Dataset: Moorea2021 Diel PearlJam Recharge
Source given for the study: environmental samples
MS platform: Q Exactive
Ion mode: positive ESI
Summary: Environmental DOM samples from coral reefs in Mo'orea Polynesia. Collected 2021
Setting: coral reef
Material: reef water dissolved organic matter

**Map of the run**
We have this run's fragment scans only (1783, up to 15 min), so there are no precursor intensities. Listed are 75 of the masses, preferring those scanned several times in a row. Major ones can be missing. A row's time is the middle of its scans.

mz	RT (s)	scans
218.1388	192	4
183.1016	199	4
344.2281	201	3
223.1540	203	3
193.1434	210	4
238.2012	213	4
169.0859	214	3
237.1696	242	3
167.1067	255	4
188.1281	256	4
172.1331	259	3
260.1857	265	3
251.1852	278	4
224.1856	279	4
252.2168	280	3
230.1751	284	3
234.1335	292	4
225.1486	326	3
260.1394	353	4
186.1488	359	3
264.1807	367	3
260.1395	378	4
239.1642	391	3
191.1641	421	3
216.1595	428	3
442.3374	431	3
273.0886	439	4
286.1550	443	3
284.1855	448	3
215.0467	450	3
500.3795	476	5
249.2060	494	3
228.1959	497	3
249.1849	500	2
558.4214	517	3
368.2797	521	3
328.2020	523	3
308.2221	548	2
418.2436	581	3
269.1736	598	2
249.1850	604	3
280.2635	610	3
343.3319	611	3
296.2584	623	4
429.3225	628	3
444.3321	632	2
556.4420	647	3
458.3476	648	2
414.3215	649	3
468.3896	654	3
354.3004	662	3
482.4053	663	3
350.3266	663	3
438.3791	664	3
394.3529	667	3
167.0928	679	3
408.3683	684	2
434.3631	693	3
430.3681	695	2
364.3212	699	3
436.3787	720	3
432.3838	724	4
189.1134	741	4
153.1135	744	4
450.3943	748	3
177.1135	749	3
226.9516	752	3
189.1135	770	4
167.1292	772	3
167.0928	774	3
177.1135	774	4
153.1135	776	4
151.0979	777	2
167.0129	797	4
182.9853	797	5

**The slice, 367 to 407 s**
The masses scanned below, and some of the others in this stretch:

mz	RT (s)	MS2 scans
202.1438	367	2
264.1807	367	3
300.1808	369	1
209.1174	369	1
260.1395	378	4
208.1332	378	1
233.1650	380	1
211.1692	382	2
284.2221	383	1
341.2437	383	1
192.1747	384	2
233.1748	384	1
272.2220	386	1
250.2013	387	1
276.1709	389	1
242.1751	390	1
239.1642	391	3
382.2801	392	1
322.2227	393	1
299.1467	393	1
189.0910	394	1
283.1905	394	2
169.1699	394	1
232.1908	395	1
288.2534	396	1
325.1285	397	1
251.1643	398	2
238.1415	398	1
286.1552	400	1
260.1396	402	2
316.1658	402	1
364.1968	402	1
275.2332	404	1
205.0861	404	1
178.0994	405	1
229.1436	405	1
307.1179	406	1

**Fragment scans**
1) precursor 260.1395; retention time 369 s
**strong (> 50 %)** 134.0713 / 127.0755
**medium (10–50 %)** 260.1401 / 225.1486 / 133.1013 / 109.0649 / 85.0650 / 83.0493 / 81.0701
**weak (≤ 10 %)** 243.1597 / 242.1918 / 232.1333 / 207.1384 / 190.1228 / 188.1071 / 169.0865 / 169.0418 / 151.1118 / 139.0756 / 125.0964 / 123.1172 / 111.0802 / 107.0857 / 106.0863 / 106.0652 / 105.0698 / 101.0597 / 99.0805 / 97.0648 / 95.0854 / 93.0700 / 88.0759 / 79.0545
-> Ion C14H18N3O2+, likely [M+H]+ of C14H17N3O2; structure open. (p = 0.90).
Peak assignments: 81.0701 = C6H9+; 83.0493 = C5H7O+; 85.0650 = C5H9O+; 88.0759 = C4H10NO+; 93.0700 = C7H9+; 99.0805 = C6H11O+; 106.0652 = C7H8N+; 106.0863 = C4H12NO2+; 109.0649 = C7H9O+; 123.1172 = C9H15+; 127.0755 = C7H11O2+; 133.1013 = C10H13+; 134.0713 = C7H8N3+; 151.1118 = C10H15O+; 188.1071 = C12H14NO+; 260.1401 = C14H18N3O2+ (precursor)

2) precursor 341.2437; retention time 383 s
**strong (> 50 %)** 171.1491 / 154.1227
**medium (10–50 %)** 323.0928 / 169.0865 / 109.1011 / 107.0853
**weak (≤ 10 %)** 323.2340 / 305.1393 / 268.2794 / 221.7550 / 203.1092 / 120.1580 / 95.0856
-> Ion C18H33N2O4+, likely [M+H]+ of C18H32N2O4; structure open. (p = 0.83).
Peak assignments: 95.0856 = C7H11+; 107.0853 = C8H11+; 109.1011 = C8H13+; 154.1227 = C9H16NO+; 169.0865 = C9H13O3+; 171.1491 = C9H19N2O+; 323.2340 = C18H31N2O3+

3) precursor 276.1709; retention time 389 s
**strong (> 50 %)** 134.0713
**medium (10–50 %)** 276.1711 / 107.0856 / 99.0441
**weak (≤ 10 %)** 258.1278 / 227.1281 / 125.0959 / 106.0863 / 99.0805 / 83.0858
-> Ion C15H22N3O2+, likely [M+H]+ of C15H21N3O2; structure open. (p = 0.71).
Peak assignments: 99.0441 = C5H7O2+; 107.0856 = C8H11+; 125.0959 = C8H13O+; 134.0713 = C7H8N3+; 276.1711 = C15H22N3O2+ (precursor)

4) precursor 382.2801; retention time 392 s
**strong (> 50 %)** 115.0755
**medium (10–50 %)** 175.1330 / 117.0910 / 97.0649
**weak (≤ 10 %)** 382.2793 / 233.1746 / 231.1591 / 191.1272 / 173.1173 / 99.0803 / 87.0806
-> Ion C18H40NO7+, likely [M+NH4]+ of C18H36O7; structure open. (p = 0.99).
Peak assignments: 97.0649 = C6H9O+; 99.0803 = C6H11O+; 115.0755 = C6H11O2+; 117.0910 = C6H13O2+; 173.1173 = C9H17O3+; 175.1330 = C9H19O3+; 382.2793 = C18H40NO7+ (precursor)
Chance of each structure for C18H36O7 [M+NH4]+: CC(O)COC(C)COC(C)COC(C)COC(C)COCC1CO1 (in silico), p=0.07; CC(O)COC(C)COCC(C)OCC(C)OCC1COC(C)(C)O1, p=0.04; CC(=O)COCC(C)OCC(C)OCC(C)OCC(C)OCC(C)O (in silico), p=0.03; not listed, p=0.86

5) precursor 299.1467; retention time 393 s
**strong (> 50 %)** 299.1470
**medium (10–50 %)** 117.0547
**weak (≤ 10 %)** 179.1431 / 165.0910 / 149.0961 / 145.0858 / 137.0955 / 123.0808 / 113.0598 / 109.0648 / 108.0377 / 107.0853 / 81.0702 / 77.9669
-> Ion C13H24NaO6+, likely [M+Na]+ of C13H24O6; structure open. Another ion of the same compound would help confirm this. (p = 0.93).
Peak assignments: 81.0702 = C6H9+; 107.0853 = C8H11+; 109.0648 = C7H9O+; 113.0598 = C6H9O2+; 117.0547 = C5H9O3+; 123.0808 = C8H11O+; 137.0955 = C9H13O+; 145.0858 = C7H13O3+; 149.0961 = C10H13O+; 165.0910 = C10H13O2+; 179.1431 = C12H19O+; 299.1470 = C13H24NaO6+ (precursor)

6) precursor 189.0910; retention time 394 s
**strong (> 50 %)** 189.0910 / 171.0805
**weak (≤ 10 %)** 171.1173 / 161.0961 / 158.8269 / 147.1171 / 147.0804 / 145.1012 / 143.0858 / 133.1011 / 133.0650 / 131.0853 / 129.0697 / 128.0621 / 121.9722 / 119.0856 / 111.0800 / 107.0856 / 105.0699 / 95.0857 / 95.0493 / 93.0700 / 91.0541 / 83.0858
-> Ion formula C12H13O2+; adduct and structure open. (p = 1.00).
Peak assignments: 105.0699 = C8H9+; 119.0856 = C9H11+; 131.0853 = C10H11+; 133.1011 = C10H13+; 143.0858 = C11H11+; 145.1012 = C11H13+; 147.0804 = C10H11O+; 161.0961 = C11H13O+; 171.0805 = C12H11O+; 189.0910 = C12H13O2+ (precursor)

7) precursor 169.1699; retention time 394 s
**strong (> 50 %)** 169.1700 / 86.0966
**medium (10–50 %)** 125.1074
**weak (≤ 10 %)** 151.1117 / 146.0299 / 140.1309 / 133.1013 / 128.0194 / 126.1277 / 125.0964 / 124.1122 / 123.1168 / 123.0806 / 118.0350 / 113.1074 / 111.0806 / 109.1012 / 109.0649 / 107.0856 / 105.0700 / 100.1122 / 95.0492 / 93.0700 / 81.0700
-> Ion C10H21N2+, likely [M+H]+ of C10H20N2; structure open. (p = 0.86).
Peak assignments: 81.0700 = C6H9+; 86.0966 = C5H12N+; 109.1012 = C8H13+; 113.1074 = C6H13N2+; 123.1168 = C9H15+; 124.1122 = C8H14N+; 125.1074 = C7H13N2+; 169.1700 = C10H21N2+ (precursor)

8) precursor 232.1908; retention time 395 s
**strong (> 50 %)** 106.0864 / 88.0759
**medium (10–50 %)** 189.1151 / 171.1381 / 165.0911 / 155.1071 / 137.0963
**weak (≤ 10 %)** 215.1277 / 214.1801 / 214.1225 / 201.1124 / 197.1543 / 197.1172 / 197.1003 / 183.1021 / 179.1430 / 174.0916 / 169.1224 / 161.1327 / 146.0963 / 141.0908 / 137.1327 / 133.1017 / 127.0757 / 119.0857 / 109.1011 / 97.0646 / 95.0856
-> Ion formula C12H26NO3+; adduct and structure open. (p = 1.00).
Peak assignments: 88.0759 = C4H10NO+; 95.0856 = C7H11+; 106.0864 = C4H12NO2+; 109.1011 = C8H13+; 119.0857 = C9H11+; 137.0963 = C9H13O+; 137.1327 = C10H17+; 155.1071 = C9H15O2+; 171.1381 = C10H19O2+; 179.1430 = C12H19O+; 197.1543 = C12H21O2+; 214.1801 = C12H24NO2+

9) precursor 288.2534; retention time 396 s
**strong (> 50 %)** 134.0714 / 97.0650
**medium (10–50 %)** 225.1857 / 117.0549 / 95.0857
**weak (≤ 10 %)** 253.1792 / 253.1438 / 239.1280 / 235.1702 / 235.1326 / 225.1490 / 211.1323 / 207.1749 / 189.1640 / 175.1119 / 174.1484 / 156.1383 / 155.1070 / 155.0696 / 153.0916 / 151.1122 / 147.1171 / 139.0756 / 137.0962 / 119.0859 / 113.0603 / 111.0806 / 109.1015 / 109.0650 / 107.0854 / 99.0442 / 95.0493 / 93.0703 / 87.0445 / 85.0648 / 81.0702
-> Tentative composition C16H34NO3+.

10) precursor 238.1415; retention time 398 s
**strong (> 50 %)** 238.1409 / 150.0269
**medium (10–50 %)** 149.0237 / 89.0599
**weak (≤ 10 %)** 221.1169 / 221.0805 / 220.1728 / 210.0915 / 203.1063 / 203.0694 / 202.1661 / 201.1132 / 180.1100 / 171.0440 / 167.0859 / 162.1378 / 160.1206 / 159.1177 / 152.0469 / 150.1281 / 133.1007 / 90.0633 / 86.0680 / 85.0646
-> Ion formula C11H21NNaO3+; adduct and structure open. Another ion of the same compound would help confirm this.

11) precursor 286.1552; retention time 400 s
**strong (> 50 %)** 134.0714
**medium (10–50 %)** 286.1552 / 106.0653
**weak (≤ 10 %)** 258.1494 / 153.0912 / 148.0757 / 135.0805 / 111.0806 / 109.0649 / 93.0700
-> Ion C16H20N3O2+, likely [M+H]+ of C16H19N3O2; structure open. (p = 0.73).
Peak assignments: 93.0700 = C7H9+; 106.0653 = C7H8N+; 109.0649 = C7H9O+; 111.0806 = C7H11O+; 134.0714 = C7H8N3+; 135.0805 = C9H11O+; 148.0757 = C9H10NO+; 153.0912 = C9H13O2+; 286.1552 = C16H20N3O2+ (precursor)

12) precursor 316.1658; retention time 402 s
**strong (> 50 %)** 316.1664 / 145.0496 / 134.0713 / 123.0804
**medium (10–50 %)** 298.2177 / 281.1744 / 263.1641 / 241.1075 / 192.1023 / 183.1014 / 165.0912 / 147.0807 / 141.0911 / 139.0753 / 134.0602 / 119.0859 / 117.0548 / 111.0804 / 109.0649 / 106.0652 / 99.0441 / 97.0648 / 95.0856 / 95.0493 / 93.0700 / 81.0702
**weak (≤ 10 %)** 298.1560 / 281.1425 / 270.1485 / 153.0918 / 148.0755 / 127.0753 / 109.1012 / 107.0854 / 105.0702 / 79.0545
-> Tentative composition C17H22N3O3+. (p = 0.58).
Peak assignments: 79.0545 = C6H7+; 81.0702 = C6H9+; 93.0700 = C7H9+; 95.0493 = C6H7O+; 95.0856 = C7H11+; 97.0648 = C6H9O+; 99.0441 = C5H7O2+; 105.0702 = C8H9+; 106.0652 = C7H8N+; 107.0854 = C8H11+; 109.0649 = C7H9O+; 109.1012 = C8H13+; 111.0804 = C7H11O+; 117.0548 = C5H9O3+; 119.0859 = C9H11+; 123.0804 = C8H11O+; 127.0753 = C7H11O2+; 134.0602 = C8H8NO+; 134.0713 = C7H8N3+; 139.0753 = C8H11O2+; 141.0911 = C8H13O2+; 147.0807 = C10H11O+; 148.0755 = C9H10NO+; 153.0918 = C9H13O2+; 165.0912 = C10H13O2+; 183.1014 = C10H15O3+; 192.1023 = C11H14NO2+; 298.1560 = C17H20N3O2+; 316.1664 = C17H22N3O3+ (precursor)

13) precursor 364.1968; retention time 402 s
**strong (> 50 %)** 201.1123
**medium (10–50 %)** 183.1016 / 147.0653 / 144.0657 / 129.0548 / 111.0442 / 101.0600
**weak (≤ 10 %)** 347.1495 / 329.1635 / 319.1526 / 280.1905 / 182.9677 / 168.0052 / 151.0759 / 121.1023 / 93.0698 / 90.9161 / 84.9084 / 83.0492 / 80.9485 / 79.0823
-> [M+NH4]+ of C16H26O8; best candidate, uncertain: 6-[4-(5-carboxypentanoyloxy)butoxy]-6-oxohexanoic acid, O=C(O)CCCCC(=O)OCCCCOC(=O)CCCCC(=O)O. (p = 0.62).
Peak assignments: 83.0492 = C5H7O+; 101.0600 = C5H9O2+; 111.0442 = C6H7O2+; 129.0548 = C6H9O3+; 147.0653 = C6H11O4+; 183.1016 = C10H15O3+; 201.1123 = C10H17O4+
Chance of each structure for C16H26O8 [M+NH4]+: 6-[4-(5-carboxypentanoyloxy)butoxy]-6-oxohexanoic acid, O=C(O)CCCCC(=O)OCCCCOC(=O)CCCCC(=O)O, p=0.62; 6-[3-(5-carboxypentanoyloxy)butoxy]-6-oxohexanoic acid, CC(CCOC(=O)CCCCC(=O)O)OC(=O)CCCCC(=O)O, p=0.15; not listed, p=0.23

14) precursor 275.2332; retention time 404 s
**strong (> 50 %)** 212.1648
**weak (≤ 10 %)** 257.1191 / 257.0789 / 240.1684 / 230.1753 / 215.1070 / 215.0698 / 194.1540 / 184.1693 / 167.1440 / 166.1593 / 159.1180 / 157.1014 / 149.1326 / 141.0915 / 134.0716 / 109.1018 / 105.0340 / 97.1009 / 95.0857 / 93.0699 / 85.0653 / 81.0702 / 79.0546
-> Ion C14H31N2O3+, likely [M+NH4]+ of C14H27NO3; structure open. (p = 0.72).
Peak assignments: 95.0857 = C7H11+; 166.1593 = C11H20N+; 194.1540 = C12H20NO+; 212.1648 = C12H22NO2+; 230.1753 = C12H24NO3+
Chance of each structure for C14H27NO3 [M+NH4]+: 12-(dimethylamino)-12-oxododecanoic acid, CN(C)C(=O)CCCCCCCCCCC(=O)O, p=0.24; 12-(ethylamino)-12-oxododecanoic acid, CCNC(=O)CCCCCCCCCCC(=O)O, p=0.21; N-Lauroylglycine, CCCCCCCCCCCC(=O)NCC(=O)O, p=0.03; not listed, p=0.52

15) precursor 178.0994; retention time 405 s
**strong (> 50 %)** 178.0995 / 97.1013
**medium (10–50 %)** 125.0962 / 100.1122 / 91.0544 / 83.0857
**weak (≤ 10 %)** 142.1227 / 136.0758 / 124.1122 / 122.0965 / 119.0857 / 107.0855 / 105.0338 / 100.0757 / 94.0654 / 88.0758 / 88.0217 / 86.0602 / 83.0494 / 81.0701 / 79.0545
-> [M+H]+ of C8H16ClNO; best candidate, uncertain: 8-chlorooctanamide, NC(=O)CCCCCCCCl. (p = 0.64).
Peak assignments: 81.0701 = C6H9+; 83.0857 = C6H11+; 86.0602 = C4H8NO+; 97.1013 = C7H13+; 100.0757 = C5H10NO+; 100.1122 = C6H14N+; 142.1227 = C8H16NO+; 178.0995 = C8H17ClNO+ (precursor)
Chance of each structure for C8H16ClNO [M+H]+: 8-chlorooctanamide, NC(=O)CCCCCCCCl, p=0.64; not listed, p=0.36

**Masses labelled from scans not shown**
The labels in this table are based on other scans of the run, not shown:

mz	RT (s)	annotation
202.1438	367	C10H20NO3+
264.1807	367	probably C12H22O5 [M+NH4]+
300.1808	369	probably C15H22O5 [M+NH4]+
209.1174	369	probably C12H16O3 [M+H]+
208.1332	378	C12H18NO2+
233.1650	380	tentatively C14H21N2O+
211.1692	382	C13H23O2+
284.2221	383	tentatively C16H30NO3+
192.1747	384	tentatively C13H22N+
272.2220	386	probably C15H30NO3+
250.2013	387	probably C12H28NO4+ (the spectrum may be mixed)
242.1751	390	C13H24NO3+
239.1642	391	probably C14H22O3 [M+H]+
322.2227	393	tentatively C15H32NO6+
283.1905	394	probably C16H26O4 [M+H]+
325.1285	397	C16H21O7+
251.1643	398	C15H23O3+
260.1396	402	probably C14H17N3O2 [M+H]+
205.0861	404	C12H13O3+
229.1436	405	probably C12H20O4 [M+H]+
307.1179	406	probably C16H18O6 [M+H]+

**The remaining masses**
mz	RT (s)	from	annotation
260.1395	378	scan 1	probably C14H17N3O2 [M+H]+
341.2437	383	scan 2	probably C18H32N2O4 [M+H]+
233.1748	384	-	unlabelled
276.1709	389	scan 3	probably C15H21N3O2 [M+H]+
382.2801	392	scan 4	probably C18H36O7 [M+NH4]+
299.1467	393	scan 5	probably C13H24O6 [M+Na]+
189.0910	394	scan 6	C12H13O2+
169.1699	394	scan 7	probably C10H20N2 [M+H]+
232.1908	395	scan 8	C12H26NO3+
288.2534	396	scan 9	tentatively C16H34NO3+
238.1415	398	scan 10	probably C11H21NNaO3+
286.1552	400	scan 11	probably C16H19N3O2 [M+H]+
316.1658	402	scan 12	tentatively C17H22N3O3+
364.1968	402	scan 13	tentatively 6-[4-(5-carboxypentanoyloxy)butoxy]-6-oxohexanoic acid, C16H26O8 [M+NH4]+, usually a lab contaminant
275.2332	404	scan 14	probably C14H27NO3 [M+NH4]+
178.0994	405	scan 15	tentatively 8-chlorooctanamide, C8H16ClNO [M+H]+